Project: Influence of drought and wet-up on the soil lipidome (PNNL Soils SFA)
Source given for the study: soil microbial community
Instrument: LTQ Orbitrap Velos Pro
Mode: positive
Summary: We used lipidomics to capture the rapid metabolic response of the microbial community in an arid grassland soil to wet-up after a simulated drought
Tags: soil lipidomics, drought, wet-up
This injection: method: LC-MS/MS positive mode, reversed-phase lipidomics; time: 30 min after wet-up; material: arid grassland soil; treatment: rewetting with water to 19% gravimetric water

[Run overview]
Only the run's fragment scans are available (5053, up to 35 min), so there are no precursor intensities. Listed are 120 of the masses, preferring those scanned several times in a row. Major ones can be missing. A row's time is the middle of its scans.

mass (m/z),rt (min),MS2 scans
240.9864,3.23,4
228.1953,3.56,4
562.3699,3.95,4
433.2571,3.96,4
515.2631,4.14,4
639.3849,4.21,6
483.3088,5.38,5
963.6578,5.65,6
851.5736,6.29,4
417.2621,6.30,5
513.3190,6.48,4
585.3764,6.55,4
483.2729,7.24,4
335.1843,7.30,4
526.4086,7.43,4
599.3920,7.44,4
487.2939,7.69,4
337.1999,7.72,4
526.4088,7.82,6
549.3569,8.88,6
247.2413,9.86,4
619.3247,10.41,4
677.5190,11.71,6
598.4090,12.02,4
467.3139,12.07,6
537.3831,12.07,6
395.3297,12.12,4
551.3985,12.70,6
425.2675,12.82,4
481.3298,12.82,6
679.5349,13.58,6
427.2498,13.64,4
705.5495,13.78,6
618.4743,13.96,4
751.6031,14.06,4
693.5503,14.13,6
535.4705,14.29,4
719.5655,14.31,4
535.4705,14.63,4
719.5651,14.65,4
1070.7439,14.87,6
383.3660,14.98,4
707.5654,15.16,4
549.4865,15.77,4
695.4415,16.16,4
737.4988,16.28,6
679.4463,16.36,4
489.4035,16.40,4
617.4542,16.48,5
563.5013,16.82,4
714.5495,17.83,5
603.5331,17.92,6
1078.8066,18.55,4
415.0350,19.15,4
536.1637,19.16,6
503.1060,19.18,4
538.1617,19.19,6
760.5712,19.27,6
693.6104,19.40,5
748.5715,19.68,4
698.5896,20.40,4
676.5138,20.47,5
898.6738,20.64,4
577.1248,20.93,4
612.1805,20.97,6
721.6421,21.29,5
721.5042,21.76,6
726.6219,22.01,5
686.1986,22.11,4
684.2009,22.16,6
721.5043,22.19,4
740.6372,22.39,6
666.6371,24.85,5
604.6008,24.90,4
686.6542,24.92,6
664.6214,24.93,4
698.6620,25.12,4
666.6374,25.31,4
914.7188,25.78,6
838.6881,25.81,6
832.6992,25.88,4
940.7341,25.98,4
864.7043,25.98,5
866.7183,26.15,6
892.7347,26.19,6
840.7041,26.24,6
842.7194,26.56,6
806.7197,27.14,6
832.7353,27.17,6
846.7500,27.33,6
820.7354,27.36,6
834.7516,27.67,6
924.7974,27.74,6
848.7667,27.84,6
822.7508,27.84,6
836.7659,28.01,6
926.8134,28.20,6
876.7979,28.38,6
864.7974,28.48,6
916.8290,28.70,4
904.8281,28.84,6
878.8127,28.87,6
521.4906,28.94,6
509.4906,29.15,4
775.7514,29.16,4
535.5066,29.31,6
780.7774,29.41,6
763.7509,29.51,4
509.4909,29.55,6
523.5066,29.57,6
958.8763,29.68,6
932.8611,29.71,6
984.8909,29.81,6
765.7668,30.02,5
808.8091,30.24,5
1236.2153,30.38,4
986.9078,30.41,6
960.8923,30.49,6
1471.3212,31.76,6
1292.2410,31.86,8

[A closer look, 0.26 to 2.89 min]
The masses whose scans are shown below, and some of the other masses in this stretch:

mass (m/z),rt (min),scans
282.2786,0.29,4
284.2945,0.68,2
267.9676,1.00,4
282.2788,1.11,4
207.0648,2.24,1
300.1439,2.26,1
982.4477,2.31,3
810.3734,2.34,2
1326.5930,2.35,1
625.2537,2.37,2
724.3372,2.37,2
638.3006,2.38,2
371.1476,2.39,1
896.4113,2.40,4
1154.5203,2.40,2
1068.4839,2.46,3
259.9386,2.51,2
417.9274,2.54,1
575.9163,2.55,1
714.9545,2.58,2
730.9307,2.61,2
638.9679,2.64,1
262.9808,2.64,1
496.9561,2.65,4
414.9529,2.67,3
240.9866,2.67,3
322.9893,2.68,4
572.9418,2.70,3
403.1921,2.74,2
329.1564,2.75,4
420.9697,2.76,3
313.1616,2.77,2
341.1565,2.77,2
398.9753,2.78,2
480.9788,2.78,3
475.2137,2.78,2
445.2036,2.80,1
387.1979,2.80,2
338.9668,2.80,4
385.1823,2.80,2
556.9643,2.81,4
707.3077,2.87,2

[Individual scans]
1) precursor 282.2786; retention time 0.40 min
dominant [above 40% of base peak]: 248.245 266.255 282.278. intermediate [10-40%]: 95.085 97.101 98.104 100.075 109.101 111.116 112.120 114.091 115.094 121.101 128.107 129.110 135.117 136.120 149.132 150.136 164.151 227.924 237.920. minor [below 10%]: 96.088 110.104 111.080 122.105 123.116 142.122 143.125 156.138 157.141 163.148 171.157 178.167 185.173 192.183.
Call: Ion formula C18H36NO+; adduct and structure open. Some main peaks are unassigned, so the spectrum may be mixed.

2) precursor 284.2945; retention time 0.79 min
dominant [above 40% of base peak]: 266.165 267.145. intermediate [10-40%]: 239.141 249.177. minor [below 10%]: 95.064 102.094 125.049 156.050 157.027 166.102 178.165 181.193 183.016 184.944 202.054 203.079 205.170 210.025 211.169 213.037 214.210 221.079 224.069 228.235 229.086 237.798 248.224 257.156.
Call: Ion formula probably C18H38NO+. A better scan would help confirm this. Some main peaks are unassigned, so the spectrum may be mixed.

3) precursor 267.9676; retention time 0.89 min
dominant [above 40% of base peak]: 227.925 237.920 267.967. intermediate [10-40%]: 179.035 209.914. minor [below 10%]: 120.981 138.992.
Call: Likely inorganic or metal-containing ion. (p = 0.80)

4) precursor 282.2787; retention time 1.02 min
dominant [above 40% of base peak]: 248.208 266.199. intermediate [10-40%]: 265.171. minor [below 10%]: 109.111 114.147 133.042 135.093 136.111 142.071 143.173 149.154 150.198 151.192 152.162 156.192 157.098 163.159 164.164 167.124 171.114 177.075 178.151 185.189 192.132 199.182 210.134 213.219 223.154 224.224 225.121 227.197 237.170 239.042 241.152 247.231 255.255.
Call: Ion formula probably C18H36NO+. A better scan would help confirm this. Some main peaks are unassigned, so the spectrum may be mixed.

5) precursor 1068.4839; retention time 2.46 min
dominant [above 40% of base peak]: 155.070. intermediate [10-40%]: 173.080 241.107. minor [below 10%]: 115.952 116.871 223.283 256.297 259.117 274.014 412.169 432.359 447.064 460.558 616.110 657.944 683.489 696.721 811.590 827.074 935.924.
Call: Likely formula C48H74O25 ([M+NH4]+, ion C48H78NO25+). A better scan would help confirm this. (p = 0.84).
Assigned peaks: 412.169 C30H22NO+ | 259.117 C12H19O6+ | 241.107 C12H17O5+ | 173.080 C8H13O4+ | 155.070 C8H11O3+
Possible structures for C48H74O25 [M+NH4]+ (probability): CC(O)CC(=O)OC(C)CC(=O)OC(C)CC(=O)OC(C)CC(=O)OC(C)CC(=O)OC(C)CC(=O)OC(C)CC(=O)OC(C)CC(=O)OC(C)CC(=O)OC(C)CC(=O)OC(C)CC(=O)OC(C)CC(=O)O (in silico) 17% | not listed 83%

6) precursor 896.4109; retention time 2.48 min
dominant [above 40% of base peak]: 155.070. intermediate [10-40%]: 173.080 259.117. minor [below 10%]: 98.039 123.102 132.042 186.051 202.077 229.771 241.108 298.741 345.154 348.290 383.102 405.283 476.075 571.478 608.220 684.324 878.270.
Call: [M+NH4]+ of C40H62O21, probably CC(O)CC(=O)OC(C)CC(=O)OC(C)CC(=O)OC(C)CC(=O)OC(C)CC(=O)OC(C)CC(=O)OC(C)CC(=O)OC(C)CC(=O)OC(C)CC(=O)OC(C)CC(=O)O. (p = 0.70).
Assigned peaks: 383.102 C10H23O15+ | 345.154 C16H25O8+ | 259.117 C12H19O6+ | 173.080 C8H13O4+ | 155.070 C8H11O3+
Possible structures for C40H62O21 [M+NH4]+ (probability): CC(O)CC(=O)OC(C)CC(=O)OC(C)CC(=O)OC(C)CC(=O)OC(C)CC(=O)OC(C)CC(=O)OC(C)CC(=O)OC(C)CC(=O)OC(C)CC(=O)OC(C)CC(=O)O 70% | not listed 30%

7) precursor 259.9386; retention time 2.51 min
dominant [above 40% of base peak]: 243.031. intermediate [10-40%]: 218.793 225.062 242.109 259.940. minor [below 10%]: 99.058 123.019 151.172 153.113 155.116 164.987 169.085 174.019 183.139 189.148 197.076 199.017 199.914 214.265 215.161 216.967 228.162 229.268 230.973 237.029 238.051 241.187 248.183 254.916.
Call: Likely inorganic or metal-containing ion. A better scan would help confirm this. (p = 0.78)

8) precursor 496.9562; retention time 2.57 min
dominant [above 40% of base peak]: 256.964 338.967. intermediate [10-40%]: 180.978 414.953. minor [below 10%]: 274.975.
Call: Likely inorganic or metal-containing ion. (p = 0.80)

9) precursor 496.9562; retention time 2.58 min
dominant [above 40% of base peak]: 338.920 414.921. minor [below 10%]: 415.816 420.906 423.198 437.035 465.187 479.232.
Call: Likely inorganic or metal-containing ion. A better scan would help confirm this. (p = 0.78)

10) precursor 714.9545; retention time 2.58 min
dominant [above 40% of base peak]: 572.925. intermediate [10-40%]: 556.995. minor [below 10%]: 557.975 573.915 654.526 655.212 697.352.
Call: Tentative formulas, best first: C21H17O24P2+ 0.14.

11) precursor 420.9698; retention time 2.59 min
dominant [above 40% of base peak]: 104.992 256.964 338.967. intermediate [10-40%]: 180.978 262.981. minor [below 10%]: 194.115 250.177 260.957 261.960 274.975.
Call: Likely inorganic or metal-containing ion. (p = 0.80)

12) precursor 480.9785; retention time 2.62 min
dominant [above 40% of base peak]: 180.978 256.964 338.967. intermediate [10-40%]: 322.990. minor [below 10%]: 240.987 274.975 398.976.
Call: Likely inorganic or metal-containing ion. (p = 0.80)

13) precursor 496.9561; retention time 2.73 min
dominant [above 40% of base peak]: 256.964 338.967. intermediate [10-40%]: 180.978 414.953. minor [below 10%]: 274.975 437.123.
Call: Likely inorganic or metal-containing ion. (p = 0.80)

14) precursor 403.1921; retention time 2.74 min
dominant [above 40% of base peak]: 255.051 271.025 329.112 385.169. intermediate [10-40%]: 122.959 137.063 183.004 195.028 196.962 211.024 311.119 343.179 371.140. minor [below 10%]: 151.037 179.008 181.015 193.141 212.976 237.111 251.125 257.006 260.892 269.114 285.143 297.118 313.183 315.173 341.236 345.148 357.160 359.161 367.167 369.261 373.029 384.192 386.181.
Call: Ion formula probably C17H32NaO9+. A better scan would help confirm this. Some main peaks are unassigned, so the spectrum may be mixed.

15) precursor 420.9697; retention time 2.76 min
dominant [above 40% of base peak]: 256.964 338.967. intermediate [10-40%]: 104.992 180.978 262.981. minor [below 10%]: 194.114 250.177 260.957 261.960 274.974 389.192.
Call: Likely inorganic or metal-containing ion. (p = 0.80)

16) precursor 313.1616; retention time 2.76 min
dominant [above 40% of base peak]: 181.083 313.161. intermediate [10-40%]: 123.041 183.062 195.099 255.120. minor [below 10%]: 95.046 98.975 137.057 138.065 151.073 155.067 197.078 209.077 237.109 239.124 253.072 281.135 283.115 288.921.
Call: Likely formula C14H26O6 ([M+Na]+, ion C14H26NaO6+). (p = 0.88).
Assigned peaks: 313.161 C14H26NaO6+ (precursor) | 255.120 C11H20NaO5+ (C3H6O lost) | 195.099 C9H16NaO3+ (C5H10O3 lost) | 183.062 C7H12NaO4+ (C7H14O2 lost) | 181.083 C8H14NaO3+ (C6H12O3 lost) | 123.041 C5H8NaO2+ (C9H18O4 lost)

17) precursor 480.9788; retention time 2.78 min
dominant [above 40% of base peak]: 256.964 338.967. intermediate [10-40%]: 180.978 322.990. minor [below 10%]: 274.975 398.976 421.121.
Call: Likely inorganic or metal-containing ion. (p = 0.80)

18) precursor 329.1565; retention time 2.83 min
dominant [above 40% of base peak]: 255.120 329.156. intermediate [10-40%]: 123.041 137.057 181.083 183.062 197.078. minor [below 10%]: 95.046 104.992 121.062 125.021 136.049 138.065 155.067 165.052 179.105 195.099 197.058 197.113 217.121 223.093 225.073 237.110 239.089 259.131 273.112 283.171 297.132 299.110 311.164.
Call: Ion formula probably C14H26NaO7+. This ion alone may not settle the call. (p = 0.72).
Assigned peaks: 329.156 C14H26NaO7+ (precursor) | 255.120 C11H20NaO5+ (C3H6O2 lost) | 239.089 C10H16NaO5+ (C4H10O2 lost) | 197.078 C8H14NaO4+ (C6H12O3 lost) | 195.099 C9H16NaO3+ (C5H10O4 lost) | 183.062 C7H12NaO4+ (C7H14O3 lost) | 181.083 C8H14NaO3+ (C6H12O4 lost) | 165.052 C7H10NaO3+ (C7H16O4 lost) | 137.057 C6H10NaO2+ (C8H16O5 lost) | 125.021 C4H6NaO3+ | 123.041 C5H8NaO2+

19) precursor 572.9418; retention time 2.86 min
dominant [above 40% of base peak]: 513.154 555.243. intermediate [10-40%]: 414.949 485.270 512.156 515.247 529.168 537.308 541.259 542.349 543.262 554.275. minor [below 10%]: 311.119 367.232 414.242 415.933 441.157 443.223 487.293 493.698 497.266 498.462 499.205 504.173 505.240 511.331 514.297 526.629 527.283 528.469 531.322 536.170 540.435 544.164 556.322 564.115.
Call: Likely inorganic or metal-containing ion. A better scan would help confirm this. (p = 0.72)

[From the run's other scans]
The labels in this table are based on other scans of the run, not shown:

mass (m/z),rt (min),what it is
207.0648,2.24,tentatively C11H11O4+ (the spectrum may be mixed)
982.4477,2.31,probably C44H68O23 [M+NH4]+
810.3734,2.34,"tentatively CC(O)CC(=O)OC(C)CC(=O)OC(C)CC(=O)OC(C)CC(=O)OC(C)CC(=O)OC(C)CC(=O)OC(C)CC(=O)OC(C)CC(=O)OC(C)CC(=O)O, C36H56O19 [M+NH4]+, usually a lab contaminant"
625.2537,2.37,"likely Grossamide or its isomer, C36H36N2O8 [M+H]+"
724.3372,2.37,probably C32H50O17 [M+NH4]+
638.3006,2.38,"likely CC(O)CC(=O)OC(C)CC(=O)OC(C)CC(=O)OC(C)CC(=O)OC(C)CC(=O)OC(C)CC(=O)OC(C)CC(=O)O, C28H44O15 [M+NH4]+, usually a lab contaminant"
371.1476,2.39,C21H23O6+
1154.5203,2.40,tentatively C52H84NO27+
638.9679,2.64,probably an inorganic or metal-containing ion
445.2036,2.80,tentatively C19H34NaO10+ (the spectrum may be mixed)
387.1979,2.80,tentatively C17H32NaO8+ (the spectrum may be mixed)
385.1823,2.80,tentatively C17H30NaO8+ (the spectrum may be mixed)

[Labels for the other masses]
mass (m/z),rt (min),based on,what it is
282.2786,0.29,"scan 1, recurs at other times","probably C18H36NO+ (the spectrum may be mixed) (perhaps background, or a peak's tail)"
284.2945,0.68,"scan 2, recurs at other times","tentatively C18H38NO+ (the spectrum may be mixed) (perhaps background, or a peak's tail)"
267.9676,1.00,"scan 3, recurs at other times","probably an inorganic or metal-containing ion (perhaps background, or a peak's tail)"
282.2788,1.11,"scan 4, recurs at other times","tentatively C18H36NO+ (the spectrum may be mixed) (perhaps background, or a peak's tail)"
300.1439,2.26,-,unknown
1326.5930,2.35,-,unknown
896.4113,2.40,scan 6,"likely CC(O)CC(=O)OC(C)CC(=O)OC(C)CC(=O)OC(C)CC(=O)OC(C)CC(=O)OC(C)CC(=O)OC(C)CC(=O)OC(C)CC(=O)OC(C)CC(=O)OC(C)CC(=O)O, C40H62O21 [M+NH4]+"
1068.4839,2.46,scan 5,probably C48H74O25 [M+NH4]+
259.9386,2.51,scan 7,probably an inorganic or metal-containing ion
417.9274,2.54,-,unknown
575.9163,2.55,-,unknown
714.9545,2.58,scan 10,unknown
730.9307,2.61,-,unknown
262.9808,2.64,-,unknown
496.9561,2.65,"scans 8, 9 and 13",probably an inorganic or metal-containing ion
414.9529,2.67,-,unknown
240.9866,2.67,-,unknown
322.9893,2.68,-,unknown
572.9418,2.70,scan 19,probably an inorganic or metal-containing ion
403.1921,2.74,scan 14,tentatively C17H32NaO9+ (the spectrum may be mixed)
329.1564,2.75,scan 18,tentatively C14H26NaO7+
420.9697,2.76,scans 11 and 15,probably an inorganic or metal-containing ion
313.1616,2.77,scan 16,probably C14H26O6 [M+Na]+
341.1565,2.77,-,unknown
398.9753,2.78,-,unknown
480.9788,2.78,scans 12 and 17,probably an inorganic or metal-containing ion
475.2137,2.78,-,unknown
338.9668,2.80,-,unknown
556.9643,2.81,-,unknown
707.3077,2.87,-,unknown